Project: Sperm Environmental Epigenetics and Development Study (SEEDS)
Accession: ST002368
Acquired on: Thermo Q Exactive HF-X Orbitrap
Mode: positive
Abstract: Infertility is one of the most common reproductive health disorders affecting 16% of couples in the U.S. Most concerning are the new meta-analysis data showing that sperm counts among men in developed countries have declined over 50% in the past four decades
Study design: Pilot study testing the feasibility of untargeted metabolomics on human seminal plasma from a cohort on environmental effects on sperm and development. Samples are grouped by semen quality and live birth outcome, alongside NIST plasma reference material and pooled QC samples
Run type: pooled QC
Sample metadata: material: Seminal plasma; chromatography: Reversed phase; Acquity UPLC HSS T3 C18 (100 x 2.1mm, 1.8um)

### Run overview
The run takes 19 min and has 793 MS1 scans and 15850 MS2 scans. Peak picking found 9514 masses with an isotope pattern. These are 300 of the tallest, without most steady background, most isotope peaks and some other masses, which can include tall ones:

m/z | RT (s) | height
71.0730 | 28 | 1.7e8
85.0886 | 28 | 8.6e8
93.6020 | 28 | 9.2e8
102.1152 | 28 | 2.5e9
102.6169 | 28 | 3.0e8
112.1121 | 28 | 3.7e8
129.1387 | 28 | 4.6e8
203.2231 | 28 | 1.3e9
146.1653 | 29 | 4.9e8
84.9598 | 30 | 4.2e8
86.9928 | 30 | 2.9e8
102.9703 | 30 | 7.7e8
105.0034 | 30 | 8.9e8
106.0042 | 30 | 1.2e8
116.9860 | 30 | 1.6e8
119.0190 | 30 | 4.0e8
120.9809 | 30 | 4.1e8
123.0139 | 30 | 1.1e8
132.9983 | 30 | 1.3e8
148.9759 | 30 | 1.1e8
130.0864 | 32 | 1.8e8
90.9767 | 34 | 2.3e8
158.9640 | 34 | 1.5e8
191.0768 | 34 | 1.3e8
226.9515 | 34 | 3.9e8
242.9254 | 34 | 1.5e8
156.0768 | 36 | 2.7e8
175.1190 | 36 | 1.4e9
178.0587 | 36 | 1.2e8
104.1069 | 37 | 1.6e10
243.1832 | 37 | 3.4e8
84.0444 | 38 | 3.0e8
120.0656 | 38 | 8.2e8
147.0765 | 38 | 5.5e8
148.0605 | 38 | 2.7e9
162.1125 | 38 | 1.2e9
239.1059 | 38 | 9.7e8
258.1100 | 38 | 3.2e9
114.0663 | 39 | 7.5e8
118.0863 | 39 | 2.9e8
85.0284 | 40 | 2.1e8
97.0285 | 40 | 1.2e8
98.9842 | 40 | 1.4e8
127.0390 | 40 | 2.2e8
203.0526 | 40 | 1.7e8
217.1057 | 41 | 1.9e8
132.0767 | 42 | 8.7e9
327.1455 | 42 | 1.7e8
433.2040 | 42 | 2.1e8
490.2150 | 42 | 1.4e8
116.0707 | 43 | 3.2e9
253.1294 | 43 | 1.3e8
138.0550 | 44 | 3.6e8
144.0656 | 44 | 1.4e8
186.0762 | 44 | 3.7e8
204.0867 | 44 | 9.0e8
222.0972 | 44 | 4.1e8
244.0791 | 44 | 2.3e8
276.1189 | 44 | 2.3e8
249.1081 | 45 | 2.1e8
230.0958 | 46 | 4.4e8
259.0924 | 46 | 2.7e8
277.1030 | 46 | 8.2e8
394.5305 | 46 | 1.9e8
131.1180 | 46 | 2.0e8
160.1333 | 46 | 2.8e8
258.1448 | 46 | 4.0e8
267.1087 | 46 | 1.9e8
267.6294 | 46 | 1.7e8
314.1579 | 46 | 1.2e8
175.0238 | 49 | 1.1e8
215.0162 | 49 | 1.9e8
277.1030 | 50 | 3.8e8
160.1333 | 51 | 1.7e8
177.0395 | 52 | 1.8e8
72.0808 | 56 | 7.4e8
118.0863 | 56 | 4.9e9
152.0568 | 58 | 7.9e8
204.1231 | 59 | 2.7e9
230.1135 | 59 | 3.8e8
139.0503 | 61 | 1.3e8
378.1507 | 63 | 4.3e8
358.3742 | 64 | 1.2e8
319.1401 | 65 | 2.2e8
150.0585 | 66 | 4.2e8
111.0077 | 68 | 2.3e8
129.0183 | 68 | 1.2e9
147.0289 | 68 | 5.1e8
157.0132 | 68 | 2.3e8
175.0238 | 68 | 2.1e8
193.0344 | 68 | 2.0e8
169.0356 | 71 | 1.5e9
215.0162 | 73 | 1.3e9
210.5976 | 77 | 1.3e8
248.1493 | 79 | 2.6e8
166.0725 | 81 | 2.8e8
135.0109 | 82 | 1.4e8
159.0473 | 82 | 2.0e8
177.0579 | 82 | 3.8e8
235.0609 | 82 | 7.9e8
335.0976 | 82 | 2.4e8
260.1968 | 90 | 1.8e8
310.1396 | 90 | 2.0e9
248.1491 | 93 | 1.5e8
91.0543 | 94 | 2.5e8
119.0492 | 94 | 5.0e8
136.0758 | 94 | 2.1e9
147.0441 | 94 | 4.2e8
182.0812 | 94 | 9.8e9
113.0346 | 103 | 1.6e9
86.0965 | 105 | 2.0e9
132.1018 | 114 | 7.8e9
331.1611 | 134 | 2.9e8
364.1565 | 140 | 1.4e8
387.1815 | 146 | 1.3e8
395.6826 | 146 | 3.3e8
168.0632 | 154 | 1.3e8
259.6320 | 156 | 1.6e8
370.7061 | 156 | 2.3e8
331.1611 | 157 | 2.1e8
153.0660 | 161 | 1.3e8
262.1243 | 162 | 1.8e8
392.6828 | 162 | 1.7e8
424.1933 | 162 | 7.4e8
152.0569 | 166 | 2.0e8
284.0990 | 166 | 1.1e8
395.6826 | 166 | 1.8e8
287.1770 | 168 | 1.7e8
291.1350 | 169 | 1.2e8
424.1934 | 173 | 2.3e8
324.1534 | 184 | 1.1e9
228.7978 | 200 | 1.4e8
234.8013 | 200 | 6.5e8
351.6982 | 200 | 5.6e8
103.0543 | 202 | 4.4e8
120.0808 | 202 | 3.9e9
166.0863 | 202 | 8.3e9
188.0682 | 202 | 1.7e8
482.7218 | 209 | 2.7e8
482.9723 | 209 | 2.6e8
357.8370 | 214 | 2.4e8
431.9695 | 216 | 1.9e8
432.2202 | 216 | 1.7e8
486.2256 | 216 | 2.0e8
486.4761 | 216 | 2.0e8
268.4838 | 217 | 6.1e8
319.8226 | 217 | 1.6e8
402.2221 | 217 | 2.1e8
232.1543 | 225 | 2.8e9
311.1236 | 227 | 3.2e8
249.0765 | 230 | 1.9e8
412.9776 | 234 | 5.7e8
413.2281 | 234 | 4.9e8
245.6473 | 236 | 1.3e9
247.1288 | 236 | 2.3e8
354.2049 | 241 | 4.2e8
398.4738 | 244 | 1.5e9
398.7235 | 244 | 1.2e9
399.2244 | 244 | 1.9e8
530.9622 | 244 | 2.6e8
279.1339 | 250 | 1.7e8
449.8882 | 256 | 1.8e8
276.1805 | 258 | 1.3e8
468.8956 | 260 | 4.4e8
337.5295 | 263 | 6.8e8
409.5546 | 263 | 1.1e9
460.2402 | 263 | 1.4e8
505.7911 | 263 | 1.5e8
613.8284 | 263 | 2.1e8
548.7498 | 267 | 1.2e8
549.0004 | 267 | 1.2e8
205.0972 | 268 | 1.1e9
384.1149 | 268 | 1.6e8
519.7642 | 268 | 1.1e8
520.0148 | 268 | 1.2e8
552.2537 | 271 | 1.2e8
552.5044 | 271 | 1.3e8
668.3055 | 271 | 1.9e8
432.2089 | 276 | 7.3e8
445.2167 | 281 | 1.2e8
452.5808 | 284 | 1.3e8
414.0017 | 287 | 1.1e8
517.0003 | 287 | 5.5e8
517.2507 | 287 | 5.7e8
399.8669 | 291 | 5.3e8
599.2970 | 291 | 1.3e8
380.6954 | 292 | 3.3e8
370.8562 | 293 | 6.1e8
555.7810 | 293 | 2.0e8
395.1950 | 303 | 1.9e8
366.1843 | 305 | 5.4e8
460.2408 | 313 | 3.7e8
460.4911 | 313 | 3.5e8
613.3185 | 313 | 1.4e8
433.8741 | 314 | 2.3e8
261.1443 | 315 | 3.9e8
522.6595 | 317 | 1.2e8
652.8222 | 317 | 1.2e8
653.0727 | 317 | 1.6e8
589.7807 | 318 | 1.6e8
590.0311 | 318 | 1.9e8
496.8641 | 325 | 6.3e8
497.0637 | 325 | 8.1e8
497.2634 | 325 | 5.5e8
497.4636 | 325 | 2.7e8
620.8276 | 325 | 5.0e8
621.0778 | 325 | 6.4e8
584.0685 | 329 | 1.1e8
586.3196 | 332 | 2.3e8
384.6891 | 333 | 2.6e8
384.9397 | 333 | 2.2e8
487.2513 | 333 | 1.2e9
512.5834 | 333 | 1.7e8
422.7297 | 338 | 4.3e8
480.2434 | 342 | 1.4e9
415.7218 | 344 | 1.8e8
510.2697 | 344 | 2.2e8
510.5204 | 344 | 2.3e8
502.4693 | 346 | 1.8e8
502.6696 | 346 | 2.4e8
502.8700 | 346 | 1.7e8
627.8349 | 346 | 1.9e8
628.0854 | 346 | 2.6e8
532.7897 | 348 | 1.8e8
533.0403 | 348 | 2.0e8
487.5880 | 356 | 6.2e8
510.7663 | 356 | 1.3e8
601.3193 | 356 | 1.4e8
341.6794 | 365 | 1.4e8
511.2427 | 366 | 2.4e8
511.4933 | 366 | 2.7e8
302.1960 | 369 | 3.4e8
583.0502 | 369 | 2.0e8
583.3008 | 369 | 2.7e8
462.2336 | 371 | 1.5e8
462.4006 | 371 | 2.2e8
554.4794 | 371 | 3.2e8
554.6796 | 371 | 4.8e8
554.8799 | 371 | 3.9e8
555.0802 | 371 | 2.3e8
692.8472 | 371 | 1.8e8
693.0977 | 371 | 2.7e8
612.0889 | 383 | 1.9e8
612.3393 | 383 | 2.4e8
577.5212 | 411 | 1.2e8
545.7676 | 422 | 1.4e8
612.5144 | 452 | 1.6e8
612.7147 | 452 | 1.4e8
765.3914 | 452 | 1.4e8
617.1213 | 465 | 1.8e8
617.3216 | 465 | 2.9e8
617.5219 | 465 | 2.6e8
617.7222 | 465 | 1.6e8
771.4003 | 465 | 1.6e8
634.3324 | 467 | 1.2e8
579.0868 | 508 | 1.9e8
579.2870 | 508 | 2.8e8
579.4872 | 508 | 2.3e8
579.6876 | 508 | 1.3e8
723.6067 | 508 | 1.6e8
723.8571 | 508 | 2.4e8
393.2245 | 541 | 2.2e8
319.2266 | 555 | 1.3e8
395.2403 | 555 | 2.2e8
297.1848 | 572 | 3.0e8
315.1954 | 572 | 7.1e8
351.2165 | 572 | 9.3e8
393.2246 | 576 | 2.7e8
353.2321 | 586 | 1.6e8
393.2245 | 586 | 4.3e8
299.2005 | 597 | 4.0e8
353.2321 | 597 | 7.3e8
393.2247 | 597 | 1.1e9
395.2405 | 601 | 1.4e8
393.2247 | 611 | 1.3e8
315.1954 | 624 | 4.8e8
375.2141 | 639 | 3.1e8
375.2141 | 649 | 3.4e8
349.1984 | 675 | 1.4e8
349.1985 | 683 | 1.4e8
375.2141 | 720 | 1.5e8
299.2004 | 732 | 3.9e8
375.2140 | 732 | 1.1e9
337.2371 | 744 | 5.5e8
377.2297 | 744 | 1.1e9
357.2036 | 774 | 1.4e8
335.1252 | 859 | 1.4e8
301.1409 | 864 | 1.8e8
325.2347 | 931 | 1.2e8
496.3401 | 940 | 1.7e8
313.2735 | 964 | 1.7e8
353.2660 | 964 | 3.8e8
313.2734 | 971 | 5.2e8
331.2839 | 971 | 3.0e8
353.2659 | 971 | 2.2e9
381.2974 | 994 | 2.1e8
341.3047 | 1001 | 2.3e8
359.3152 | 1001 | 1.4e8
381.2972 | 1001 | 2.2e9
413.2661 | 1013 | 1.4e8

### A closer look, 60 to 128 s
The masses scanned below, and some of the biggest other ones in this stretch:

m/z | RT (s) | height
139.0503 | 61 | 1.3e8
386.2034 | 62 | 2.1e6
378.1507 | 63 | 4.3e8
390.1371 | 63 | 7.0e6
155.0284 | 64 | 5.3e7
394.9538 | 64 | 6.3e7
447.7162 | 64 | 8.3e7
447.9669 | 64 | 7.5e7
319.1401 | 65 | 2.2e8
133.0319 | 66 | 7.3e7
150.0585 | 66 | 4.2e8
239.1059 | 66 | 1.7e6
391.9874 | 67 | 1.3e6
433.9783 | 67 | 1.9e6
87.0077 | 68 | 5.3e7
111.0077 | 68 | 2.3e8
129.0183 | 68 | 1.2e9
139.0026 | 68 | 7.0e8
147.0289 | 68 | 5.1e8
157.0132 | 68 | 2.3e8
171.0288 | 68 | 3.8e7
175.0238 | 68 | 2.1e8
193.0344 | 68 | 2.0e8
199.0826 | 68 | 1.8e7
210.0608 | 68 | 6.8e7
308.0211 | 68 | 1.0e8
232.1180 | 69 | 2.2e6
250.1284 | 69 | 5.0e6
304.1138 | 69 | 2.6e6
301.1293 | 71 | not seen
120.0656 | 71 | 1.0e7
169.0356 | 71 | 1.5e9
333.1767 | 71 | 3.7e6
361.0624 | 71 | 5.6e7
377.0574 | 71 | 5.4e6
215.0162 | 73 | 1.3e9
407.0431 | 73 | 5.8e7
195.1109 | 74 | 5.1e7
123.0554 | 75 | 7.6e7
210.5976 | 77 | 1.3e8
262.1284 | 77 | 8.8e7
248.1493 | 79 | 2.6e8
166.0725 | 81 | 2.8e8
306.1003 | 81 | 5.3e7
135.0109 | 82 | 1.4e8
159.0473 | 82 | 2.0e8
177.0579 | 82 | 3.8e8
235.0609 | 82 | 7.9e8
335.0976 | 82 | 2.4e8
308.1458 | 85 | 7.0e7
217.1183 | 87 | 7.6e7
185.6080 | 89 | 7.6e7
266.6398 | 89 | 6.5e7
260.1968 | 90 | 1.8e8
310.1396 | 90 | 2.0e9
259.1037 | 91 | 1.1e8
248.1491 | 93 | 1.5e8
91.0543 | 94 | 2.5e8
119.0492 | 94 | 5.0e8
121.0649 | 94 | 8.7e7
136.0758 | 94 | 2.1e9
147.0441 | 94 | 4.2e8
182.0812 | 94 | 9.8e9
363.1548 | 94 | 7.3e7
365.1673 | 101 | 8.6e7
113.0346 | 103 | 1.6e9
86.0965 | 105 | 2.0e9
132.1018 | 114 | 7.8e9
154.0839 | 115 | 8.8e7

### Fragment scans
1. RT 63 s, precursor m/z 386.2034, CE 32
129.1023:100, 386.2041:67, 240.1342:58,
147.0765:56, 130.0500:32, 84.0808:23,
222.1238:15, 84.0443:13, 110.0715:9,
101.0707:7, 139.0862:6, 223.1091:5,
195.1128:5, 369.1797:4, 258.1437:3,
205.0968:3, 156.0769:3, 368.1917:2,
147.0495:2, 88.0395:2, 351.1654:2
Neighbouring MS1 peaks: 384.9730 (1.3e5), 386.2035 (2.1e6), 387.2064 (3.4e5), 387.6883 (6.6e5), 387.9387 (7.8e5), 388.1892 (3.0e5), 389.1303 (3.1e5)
Likely formula C16H27N5O6 ([M+H]+, ion C16H28N5O6+). (p = 0.81).
Peaks: 386.2041: C16H28N5O6+ precursor; 240.1342: C11H18N3O3+; 222.1238: C11H16N3O2+; 195.1128: C10H15N2O2+; 147.0765: C5H11N2O3+; 139.0862: C7H11N2O+; 130.0500: C5H8NO3+; 129.1023: C6H13N2O+; 110.0715: C5H8N3+; 101.0707: C4H9N2O+; 84.0808: C5H10N+; 84.0443: C4H6NO+
Candidates, with the chance of each: 0.19 NCCCCC(NC(=O)C1CCC(=O)N1)C(=O)NC(CCC(N)=O)C(=O)O as [M+H]+ (in silico); 0.04 Glu-Lys-Gln, NCCCCC(NC(=O)C(N)CCC(=O)O)C(=O)NC(CCC(N)=O)C(=O)O as [M+H-H2O]+; 0.77 something else

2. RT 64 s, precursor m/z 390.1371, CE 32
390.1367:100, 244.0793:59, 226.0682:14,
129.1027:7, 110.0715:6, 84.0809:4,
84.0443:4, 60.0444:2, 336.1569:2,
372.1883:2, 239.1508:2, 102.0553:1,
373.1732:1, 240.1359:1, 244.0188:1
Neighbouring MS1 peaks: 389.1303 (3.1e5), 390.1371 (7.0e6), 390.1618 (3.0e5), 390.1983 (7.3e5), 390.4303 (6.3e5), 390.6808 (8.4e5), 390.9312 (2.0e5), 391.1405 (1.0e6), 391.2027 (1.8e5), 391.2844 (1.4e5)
Likely formula C14H25NO10 ([M+Na]+, ion C14H25NNaO10+). (p = 0.99).
Peaks: 390.1367: C14H25NNaO10+ precursor; 244.0793: C8H15NNaO6+; 226.0682: C8H13NNaO5+; 84.0809: C5H10N+; 84.0443: C4H6NO+
Candidates for C14H25NO10 [M+Na]+, with the chance of each: 0.24 CC(=O)NC1C(O)OC(CO)C(O)C1OC1OC(C)C(O)C(O)C1O; 0.11 CC(=O)NC1C(OC2OC(C)C(O)C(O)C2O)OC(CO)C(O)C1O; 0.03 alpha-Fucp-(1->4)-GlcpNAc, CC(=O)NC1C(O)OC(CO)C(OC2OC(C)C(O)C(O)C2O)C1O; 0.62 something else

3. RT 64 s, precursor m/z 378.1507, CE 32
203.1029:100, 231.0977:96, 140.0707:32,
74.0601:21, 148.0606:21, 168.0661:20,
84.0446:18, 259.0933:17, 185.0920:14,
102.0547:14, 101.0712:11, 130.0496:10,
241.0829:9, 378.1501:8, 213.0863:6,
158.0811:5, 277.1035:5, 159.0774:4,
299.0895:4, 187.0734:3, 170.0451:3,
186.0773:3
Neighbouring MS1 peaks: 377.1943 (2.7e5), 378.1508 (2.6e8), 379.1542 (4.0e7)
Ion formula C14H24N3O9+; adduct and structure open. (p = 1.00).
Peaks: 378.1501: C14H24N3O9+ precursor; 277.1035: C10H17N2O7+; 259.0933: C10H15N2O6+; 241.0829: C10H13N2O5+; 231.0977: C9H15N2O5+; 213.0863: C9H13N2O4+; 203.1029: C8H15N2O4+; 185.0920: C8H13N2O3+; 168.0661: C8H10NO3+; 159.0774: C6H11N2O3+; 158.0811: C7H12NO3+; 148.0606: C5H10NO4+; 140.0707: C7H10NO2+; 130.0496: C5H8NO3+; 102.0547: C4H8NO2+; 101.0712: C4H9N2O+; 84.0446: C4H6NO+; 74.0601: C3H8NO+

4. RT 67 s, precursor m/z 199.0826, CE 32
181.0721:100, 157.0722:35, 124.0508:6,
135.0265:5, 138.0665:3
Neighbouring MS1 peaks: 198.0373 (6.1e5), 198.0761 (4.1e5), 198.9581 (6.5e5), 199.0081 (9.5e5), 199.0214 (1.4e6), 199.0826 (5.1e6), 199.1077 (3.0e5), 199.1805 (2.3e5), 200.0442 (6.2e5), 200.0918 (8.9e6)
Likely formula C7H10N4O3 ([M+H]+, ion C7H11N4O3+). (p = 1.00).
Peaks: 181.0721: C7H9N4O2+; 157.0722: C5H9N4O2+; 124.0508: C5H6N3O+

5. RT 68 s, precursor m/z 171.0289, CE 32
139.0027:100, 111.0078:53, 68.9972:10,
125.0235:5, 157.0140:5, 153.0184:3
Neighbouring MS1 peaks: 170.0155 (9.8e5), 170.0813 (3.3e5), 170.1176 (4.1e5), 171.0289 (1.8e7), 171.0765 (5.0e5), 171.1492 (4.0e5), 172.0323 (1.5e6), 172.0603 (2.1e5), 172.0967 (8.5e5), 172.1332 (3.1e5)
Ion formula C7H7O5+; adduct and structure open. (p = 1.00).
Peaks: 157.0140: C6H5O5+; 125.0235: C6H5O3+; 111.0078: C5H3O3+; 68.9972: C3HO2+

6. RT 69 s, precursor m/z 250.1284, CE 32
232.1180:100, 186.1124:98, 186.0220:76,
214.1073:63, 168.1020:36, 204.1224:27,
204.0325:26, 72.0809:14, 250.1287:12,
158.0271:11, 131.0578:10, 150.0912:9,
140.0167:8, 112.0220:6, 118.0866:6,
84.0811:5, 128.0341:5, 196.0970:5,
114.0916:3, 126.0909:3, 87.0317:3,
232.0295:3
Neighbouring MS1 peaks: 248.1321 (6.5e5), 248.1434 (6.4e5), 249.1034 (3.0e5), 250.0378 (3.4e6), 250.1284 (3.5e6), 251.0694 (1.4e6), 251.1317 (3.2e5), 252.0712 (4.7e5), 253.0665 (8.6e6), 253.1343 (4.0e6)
Likely formula C10H19NO6 ([M+H]+, ion C10H20NO6+). (p = 0.95).
Peaks: 250.1287: C10H20NO6+ precursor; 232.1180: C10H18NO5+; 214.1073: C10H16NO4+; 204.1224: C9H18NO4+; 196.0970: C10H14NO3+; 186.1124: C9H16NO3+; 168.1020: C9H14NO2+; 150.0912: C9H12NO+; 128.0341: C5H6NO3+; 118.0866: C5H12NO2+; 84.0811: C5H10N+; 72.0809: C4H10N+
Candidates for C10H19NO6 [M+H]+, with the chance of each: 0.14 CC(C)C(NCC1(O)OCC(O)C1O)C(=O)O (in silico); 0.13 CC(C)C(NCC(=O)C(O)C(O)CO)C(=O)O; 0.04 O=C(O)CCCCNCC1(O)OCC(O)C1O; 0.69 something else

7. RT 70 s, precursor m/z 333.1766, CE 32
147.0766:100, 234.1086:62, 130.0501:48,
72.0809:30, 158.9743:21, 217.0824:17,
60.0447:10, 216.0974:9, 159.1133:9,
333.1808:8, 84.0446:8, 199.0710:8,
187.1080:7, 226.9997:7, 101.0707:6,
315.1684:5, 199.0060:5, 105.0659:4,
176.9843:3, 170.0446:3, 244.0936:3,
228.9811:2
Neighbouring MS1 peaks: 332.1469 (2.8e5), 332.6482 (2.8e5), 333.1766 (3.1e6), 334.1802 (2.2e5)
Likely formula C13H24N4O6 ([M+H]+, ion C13H25N4O6+). (p = 1.00).
Peaks: 333.1808: C13H25N4O6+ precursor; 234.1086: C8H16N3O5+; 217.0824: C8H13N2O5+; 216.0974: C8H14N3O4+; 199.0710: C8H11N2O4+; 187.1080: C8H15N2O3+; 159.1133: C7H15N2O2+; 147.0766: C5H11N2O3+; 130.0501: C5H8NO3+; 105.0659: C3H9N2O2+; 101.0707: C4H9N2O+; 84.0446: C4H6NO+; 72.0809: C4H10N+; 60.0447: C2H6NO+
Candidates for C13H24N4O6 [M+H]+, with the chance of each: 0.43 Val-Ser-Gln, CC(C)C(N)C(=O)NC(CO)C(=O)NC(CCC(N)=O)C(=O)O; 0.57 something else

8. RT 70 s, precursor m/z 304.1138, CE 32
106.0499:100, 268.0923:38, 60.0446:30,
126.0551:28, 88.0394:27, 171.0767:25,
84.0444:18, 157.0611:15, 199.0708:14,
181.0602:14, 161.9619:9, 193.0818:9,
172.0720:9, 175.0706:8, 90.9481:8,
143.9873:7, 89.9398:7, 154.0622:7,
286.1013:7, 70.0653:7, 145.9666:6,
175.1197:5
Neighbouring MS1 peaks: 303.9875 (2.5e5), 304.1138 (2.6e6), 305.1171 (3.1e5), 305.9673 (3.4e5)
Likely formula C11H17N3O7 ([M+H]+, ion C11H18N3O7+). (p = 0.89).
Peaks: 268.0923: C11H14N3O5+; 199.0708: C8H11N2O4+; 193.0818: C6H13N2O5+; 181.0602: C8H9N2O3+; 175.0706: C6H11N2O4+; 172.0720: C6H10N3O3+; 171.0767: C7H11N2O3+; 157.0611: C6H9N2O3+; 126.0551: C6H8NO2+; 106.0499: C3H8NO3+; 88.0394: C3H6NO2+; 84.0444: C4H6NO+; 70.0653: C4H8N+; 60.0446: C2H6NO+
Candidates, with the chance of each: 0.09 O=C1CCC(C(=O)NC(CO)C(=O)NC(CO)C(=O)O)N1 as [M+H]+ (in silico); 0.05 Glu-Ser-Ser, NC(CCC(=O)O)C(=O)NC(CO)C(=O)NC(CO)C(=O)O as [M+H-H2O]+; 0.86 something else

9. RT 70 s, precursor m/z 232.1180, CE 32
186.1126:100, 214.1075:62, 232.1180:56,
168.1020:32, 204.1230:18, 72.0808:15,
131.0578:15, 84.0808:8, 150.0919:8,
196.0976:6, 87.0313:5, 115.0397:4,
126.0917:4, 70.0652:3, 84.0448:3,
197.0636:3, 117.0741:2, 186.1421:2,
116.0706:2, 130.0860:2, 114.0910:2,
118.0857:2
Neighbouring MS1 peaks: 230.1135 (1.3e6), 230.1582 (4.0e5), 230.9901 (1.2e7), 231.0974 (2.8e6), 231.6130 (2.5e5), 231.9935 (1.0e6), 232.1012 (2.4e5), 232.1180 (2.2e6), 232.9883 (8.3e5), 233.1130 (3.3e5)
Appears at about the same time as scan 6, and the two masses fit one molecule, C10H19NO6, as [M+H]+ there and [M+H-H2O]+ here. That would make the ion C10H18NO5+.
Peaks: 232.1180: C10H18NO5+ precursor; 214.1075: C10H16NO4+; 204.1230: C9H18NO4+; 196.0976: C10H14NO3+; 186.1126: C9H16NO3+; 168.1020: C9H14NO2+; 150.0919: C9H12NO+; 84.0808: C5H10N+; 72.0808: C4H10N+

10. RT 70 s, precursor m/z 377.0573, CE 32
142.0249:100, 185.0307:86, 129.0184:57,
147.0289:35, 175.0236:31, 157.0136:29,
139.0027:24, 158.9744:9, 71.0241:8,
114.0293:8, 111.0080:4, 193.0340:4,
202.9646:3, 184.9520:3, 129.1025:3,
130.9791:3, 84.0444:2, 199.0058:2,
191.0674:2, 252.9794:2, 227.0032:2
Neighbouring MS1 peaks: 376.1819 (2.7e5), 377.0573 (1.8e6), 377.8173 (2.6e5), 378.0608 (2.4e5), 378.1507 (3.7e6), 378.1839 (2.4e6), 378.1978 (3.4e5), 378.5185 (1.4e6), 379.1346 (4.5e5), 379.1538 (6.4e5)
Formula only (level 4): C11H12N4O11, [M+H]+.
Peaks: 185.0307: C5H5N4O4+; 175.0236: C6H7O6+; 157.0136: C6H5O5+; 147.0289: C5H7O5+; 142.0249: C4H4N3O3+; 129.0184: C5H5O4+; 114.0293: C3H4N3O2+; 71.0241: C2H3N2O+

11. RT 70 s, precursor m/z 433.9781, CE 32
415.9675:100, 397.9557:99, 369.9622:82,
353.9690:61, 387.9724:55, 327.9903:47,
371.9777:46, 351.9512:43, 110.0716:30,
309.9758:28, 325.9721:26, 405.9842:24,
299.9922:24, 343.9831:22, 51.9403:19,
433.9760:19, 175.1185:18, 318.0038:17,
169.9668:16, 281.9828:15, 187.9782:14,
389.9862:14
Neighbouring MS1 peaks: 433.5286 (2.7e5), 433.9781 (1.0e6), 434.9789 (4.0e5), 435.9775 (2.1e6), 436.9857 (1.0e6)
Reads as inorganic or metal-containing ion. (p = 0.65)

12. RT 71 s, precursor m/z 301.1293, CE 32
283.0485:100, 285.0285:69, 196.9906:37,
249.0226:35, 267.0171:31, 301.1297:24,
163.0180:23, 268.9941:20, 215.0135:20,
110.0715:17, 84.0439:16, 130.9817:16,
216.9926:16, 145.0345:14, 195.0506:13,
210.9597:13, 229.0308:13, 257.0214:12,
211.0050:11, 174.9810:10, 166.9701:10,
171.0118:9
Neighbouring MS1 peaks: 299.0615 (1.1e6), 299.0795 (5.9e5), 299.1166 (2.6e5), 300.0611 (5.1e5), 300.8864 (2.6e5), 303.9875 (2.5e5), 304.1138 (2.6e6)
Ion formula C15H17N4O3+; adduct and structure open. Another ion of the same compound would help confirm this.

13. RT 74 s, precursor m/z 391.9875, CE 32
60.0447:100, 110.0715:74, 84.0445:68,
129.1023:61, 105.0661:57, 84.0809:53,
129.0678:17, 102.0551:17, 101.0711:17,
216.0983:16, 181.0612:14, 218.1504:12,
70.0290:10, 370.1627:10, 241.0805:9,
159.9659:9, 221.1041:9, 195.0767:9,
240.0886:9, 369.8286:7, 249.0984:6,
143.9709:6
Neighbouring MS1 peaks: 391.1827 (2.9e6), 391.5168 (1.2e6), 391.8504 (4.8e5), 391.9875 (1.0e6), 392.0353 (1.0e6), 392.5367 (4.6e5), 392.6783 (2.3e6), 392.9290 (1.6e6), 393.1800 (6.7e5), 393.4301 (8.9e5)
Low-mass fragments fit 129.1023 C6H13N2O+, 110.0715 C5H8N3+, 105.0661 C3H9N2O2+, 102.0551 C4H8NO2+, 101.0711 C4H9N2O+, 84.0809 C5H10N+, 84.0445 C4H6NO+, 70.0290 C3H4NO+, 60.0447 C2H6NO+. Formula: undetermined. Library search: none. The spectrum may be mixed.

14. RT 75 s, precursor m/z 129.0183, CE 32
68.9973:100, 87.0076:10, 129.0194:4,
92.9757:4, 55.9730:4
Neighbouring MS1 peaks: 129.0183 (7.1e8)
Ion formula C5H5O4+; adduct and structure open. Possibly formed in the source. (p = 0.96).
Peaks: 129.0194: C5H5O4+ precursor; 87.0076: C3H3O3+; 68.9973: C3HO2+

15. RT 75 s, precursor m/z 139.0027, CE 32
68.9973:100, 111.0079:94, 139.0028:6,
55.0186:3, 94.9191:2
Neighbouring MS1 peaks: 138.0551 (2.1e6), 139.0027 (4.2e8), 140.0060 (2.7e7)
Ion formula C6H3O4+; adduct and structure open. (p = 1.00).
Peaks: 139.0028: C6H3O4+ precursor; 111.0079: C5H3O3+; 68.9973: C3HO2+
Candidates for C6H4O5 [M+H-H2O]+, with the chance of each: 0.05 2-hydroxy-6-oxopyran-4-carboxylic acid, O=C(O)c1cc(O)oc(=O)c1; 0.05 4-hydroxy-6-oxopyran-3-carboxylic acid, O=C(O)c1coc(=O)cc1O; 0.04 4-hydroxy-6-oxopyran-2-carboxylic acid, O=C(O)c1cc(O)cc(=O)o1; 0.86 something else

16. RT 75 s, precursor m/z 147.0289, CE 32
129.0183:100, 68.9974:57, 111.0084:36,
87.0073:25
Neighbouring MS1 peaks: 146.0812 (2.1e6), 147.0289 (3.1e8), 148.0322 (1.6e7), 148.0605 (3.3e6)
Ion formula C5H7O5+; adduct and structure open. Possibly formed in the source. (p = 1.00).
Peaks: 129.0183: C5H5O4+; 111.0084: C5H3O3+; 87.0073: C3H3O3+; 68.9974: C3HO2+

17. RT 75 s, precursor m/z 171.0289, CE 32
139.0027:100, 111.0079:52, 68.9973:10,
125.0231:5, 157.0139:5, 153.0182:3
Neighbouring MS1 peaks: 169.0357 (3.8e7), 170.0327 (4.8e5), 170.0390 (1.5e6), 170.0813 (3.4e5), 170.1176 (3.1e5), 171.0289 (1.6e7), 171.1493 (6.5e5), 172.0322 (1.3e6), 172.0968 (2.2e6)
Ion formula C7H7O5+; adduct and structure open. (p = 1.00).
Peaks: 157.0139: C6H5O5+; 125.0231: C6H5O3+; 111.0079: C5H3O3+; 68.9973: C3HO2+

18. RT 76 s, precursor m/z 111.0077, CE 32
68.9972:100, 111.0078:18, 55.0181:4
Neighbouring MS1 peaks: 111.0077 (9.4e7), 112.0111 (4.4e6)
Elutes with scan 15, which has this ion among its fragments, so it may be a piece broken off in the ion source. Going by this scan only: Ion formula C5H3O3+; adduct and structure open. (p = 0.96).
Peaks: 111.0078: C5H3O3+ precursor; 68.9972: C3HO2+

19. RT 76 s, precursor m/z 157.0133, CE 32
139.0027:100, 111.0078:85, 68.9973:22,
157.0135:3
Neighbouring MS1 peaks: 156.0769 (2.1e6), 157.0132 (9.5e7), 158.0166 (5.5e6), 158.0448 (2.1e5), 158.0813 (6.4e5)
Ion formula C6H5O5+; adduct and structure open. Possibly formed in the source. (p = 1.00).
Peaks: 157.0135: C6H5O5+ precursor; 111.0078: C5H3O3+; 68.9973: C3HO2+

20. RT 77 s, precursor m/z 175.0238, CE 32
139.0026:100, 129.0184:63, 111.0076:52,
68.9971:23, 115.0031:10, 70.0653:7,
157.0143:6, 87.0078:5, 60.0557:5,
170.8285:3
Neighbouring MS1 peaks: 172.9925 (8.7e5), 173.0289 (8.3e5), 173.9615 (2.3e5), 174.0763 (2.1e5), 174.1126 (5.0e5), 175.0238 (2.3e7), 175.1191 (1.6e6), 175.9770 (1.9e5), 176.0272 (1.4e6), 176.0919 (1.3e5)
Ion formula C6H7O6+; adduct and structure open. (p = 1.00).
Peaks: 157.0143: C6H5O5+; 129.0184: C5H5O4+; 115.0031: C4H3O4+; 111.0076: C5H3O3+; 87.0078: C3H3O3+; 68.9971: C3HO2+

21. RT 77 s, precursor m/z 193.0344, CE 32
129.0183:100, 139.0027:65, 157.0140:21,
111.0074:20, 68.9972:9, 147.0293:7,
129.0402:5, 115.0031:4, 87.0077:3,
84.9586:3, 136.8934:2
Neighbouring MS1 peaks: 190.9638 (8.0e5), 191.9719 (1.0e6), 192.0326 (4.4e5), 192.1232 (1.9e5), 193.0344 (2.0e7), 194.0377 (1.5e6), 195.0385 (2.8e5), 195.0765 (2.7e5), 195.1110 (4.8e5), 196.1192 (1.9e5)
C6H8O7, seen as [M+H]+. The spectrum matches Citric acid, O=C(O)CC(O)(CC(=O)O)C(=O)O (MSI level 2). Isomers are not excluded.
Peaks: 157.0140: C6H5O5+; 147.0293: C5H7O5+; 129.0183: C5H5O4+; 115.0031: C4H3O4+; 111.0074: C5H3O3+; 87.0077: C3H3O3+; 68.9972: C3HO2+

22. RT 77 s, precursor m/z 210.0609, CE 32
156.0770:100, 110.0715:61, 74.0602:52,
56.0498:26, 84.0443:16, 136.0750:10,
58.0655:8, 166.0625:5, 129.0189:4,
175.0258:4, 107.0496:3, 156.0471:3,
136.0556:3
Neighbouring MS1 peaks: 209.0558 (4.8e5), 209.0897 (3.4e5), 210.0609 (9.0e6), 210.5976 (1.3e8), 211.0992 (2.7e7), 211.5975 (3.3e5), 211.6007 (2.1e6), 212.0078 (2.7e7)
Appears at about the same time as scan 21, and together they fit one molecule, C6H8O7, as [M+H]+ there and [M+NH4]+ here. The ion is then C6H12NO7+.

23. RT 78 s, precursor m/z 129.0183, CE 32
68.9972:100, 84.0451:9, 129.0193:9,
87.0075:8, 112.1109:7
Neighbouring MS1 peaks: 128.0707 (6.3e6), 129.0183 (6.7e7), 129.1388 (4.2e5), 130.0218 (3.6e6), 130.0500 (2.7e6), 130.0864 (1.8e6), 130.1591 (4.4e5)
Comes out with scan 16, and together they fit one molecule, C5H6O5, as [M+H]+ there and [M+H-H2O]+ here. The ion is then C5H5O4+.
Peaks: 129.0193: C5H5O4+ precursor; 87.0075: C3H3O3+; 68.9972: C3HO2+

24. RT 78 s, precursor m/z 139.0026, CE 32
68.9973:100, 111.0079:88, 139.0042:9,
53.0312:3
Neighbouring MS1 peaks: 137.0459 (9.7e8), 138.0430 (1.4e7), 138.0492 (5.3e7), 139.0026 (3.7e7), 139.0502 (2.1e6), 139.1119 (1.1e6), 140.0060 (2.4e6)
Comes out with scan 20, and the two masses fit one molecule, C6H6O6, as [M+H]+ there and [M+H-2H2O]+ here. The ion is then C6H3O4+.
Peaks: 139.0042: C6H3O4+ precursor; 111.0079: C5H3O3+; 68.9973: C3HO2+
Candidates for C6H4O5 [M+H-H2O]+, with the chance of each: 0.05 2-hydroxy-6-oxopyran-4-carboxylic acid, O=C(O)c1cc(O)oc(=O)c1; 0.05 4-hydroxy-6-oxopyran-3-carboxylic acid, O=C(O)c1coc(=O)cc1O; 0.04 4-hydroxy-6-oxopyran-2-carboxylic acid, O=C(O)c1cc(O)cc(=O)o1; 0.86 something else

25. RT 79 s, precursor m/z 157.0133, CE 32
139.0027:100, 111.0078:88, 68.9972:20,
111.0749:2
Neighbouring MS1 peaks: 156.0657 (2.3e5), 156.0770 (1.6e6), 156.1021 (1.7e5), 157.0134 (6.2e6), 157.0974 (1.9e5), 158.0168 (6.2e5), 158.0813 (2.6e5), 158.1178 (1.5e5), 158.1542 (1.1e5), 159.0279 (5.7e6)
Appears at about the same time as scan 21, and together they fit one molecule, C6H8O7, as [M+H]+ there and [M+H-2H2O]+ here. The ion is then C6H5O5+.
Peaks: 111.0078: C5H3O3+; 68.9972: C3HO2+

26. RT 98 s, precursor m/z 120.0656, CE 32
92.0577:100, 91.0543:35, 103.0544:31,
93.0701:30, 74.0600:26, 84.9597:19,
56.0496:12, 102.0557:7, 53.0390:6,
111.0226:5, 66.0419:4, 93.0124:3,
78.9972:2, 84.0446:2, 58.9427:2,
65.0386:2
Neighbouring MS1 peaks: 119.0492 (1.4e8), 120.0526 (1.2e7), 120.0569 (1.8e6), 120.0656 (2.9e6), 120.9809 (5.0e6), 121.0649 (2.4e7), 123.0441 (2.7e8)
[M+H]+ of C4H9NO3, probably threonine, CC(O)C(N)C(=O)O. Much of the strong signal is not assigned to this ion. The spectrum may be mixed.

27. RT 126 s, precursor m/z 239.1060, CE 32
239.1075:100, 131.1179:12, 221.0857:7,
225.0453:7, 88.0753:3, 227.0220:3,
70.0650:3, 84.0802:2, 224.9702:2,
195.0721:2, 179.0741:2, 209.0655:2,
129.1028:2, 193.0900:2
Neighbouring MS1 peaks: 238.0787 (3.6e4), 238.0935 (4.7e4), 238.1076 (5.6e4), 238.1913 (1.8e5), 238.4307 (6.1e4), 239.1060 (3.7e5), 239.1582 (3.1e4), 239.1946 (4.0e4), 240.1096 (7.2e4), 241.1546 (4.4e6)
Tentatively 4-(2-Hydroxyethyl)-1-piperazineethanesulfonic acid, O=S(=O)(O)CCN1CCN(CCO)CC1 (C8H18N2O4S, [M+H]+).

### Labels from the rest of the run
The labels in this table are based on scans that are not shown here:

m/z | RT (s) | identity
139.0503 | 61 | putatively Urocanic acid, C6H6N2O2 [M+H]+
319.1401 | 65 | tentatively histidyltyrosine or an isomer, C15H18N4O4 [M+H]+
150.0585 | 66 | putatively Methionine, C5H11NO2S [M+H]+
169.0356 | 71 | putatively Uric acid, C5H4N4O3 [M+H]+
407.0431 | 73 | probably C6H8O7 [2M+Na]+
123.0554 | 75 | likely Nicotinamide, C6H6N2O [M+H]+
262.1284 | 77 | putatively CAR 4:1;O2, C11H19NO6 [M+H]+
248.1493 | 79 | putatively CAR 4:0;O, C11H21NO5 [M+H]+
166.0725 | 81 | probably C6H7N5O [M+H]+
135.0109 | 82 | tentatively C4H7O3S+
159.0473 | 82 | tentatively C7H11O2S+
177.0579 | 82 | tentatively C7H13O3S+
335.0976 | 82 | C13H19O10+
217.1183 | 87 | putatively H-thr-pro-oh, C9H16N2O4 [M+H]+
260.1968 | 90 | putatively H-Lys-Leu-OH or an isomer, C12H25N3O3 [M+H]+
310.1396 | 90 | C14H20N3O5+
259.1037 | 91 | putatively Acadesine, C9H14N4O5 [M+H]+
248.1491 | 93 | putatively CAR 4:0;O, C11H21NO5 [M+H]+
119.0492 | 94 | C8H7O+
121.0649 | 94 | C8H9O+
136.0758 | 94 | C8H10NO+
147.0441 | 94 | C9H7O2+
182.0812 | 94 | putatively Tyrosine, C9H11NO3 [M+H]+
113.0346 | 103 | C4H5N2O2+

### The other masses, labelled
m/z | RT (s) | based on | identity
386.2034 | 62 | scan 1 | probably C16H27N5O6 [M+H]+
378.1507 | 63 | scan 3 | C14H24N3O9+
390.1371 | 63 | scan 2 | probably C14H25NO10 [M+Na]+
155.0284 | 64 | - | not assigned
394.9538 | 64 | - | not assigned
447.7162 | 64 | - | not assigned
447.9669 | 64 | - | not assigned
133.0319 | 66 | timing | probably [M+H-NH3]+ of the molecule that gives 150.0585 (putatively Methionine)
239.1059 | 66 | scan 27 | tentatively 4-(2-Hydroxyethyl)-1-piperazineethanesulfonic acid, C8H18N2O4S [M+H]+, usually a lab contaminant
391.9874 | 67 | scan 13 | not assigned
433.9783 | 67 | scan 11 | probably an inorganic or metal-containing ion
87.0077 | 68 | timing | probably an in-source fragment of the molecule that gives 147.0289 (C5H6O5)
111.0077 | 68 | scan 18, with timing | C5H3O3+, probably an in-source fragment of the molecule that gives 193.0344 (putatively Citric acid)
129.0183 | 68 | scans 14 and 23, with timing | probably [M+H-H2O]+ of the molecule that gives 147.0289 (C5H6O5)
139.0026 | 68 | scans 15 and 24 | C6H3O4+
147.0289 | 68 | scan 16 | C5H7O5+, which with 129.0183 and 87.0077 fits [M+H]+ of C5H6O5
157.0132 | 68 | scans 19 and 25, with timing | probably [M+H-2H2O]+ of the molecule that gives 193.0344 (putatively Citric acid)
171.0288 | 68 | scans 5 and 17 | C7H7O5+
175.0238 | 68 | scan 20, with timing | probably [M+H-H2O]+ of the molecule that gives 193.0344 (putatively Citric acid)
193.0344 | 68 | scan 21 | putatively Citric acid, C6H8O7 [M+H]+
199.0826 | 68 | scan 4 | probably C7H10N4O3 [M+H]+
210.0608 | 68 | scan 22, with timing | probably [M+NH4]+ of the molecule that gives 193.0344 (putatively Citric acid)
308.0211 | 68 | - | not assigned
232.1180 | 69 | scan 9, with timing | probably [M+H-H2O]+ of the molecule that gives 250.1284 (C10H19NO6)
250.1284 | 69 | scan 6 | probably C10H19NO6 [M+H]+
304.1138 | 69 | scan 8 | probably C11H17N3O7 [M+H]+
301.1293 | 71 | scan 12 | probably C15H17N4O3+ (not in the survey scan, so doubtful)
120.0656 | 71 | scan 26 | likely threonine, C4H9NO3 [M+H]+ (the spectrum may be mixed)
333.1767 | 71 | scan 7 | probably C13H24N4O6 [M+H]+
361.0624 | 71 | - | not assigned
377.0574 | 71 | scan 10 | probably C11H12N4O11 [M+H]+
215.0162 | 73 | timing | probably [M+Na]+ of the molecule that gives 407.0431 (C6H8O7)
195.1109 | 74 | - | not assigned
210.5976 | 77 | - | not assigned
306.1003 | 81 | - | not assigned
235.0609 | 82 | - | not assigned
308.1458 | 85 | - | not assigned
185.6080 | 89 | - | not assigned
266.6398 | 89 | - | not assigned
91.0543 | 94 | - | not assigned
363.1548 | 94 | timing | probably [2M+H]+ of the molecule that gives 182.0812 (putatively Tyrosine)
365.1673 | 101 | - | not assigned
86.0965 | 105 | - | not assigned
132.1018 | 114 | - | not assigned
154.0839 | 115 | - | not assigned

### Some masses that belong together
- At 66 s, 2 masses probably come from one molecule, putatively Methionine (C5H11NO2S): 150.0585 [M+H]+ and 133.0319 [M+H-NH3]+.
- At 68 s, 5 masses probably come from one molecule, putatively Citric acid (C6H8O7): 193.0344 [M+H]+, 210.0608 [M+NH4]+, 175.0238 [M+H-H2O]+, 157.0132 [M+H-2H2O]+ and 111.0077 fragment.
- At 68 s, 3 masses probably come from one molecule, C5H6O5: 147.0289 [M+H]+, 129.0183 [M+H-H2O]+ and 87.0077 fragment.
- At 69 s, 2 masses probably come from one molecule, C10H19NO6: 250.1284 [M+H]+ and 232.1180 [M+H-H2O]+.
- At 73 s, 2 masses probably come from one molecule, C6H8O7: 407.0431 [2M+Na]+ and 215.0162 [M+Na]+.
- At 94 s, 2 masses probably come from one molecule, putatively Tyrosine (C9H11NO3): 182.0812 [M+H]+ and 363.1548 [2M+H]+.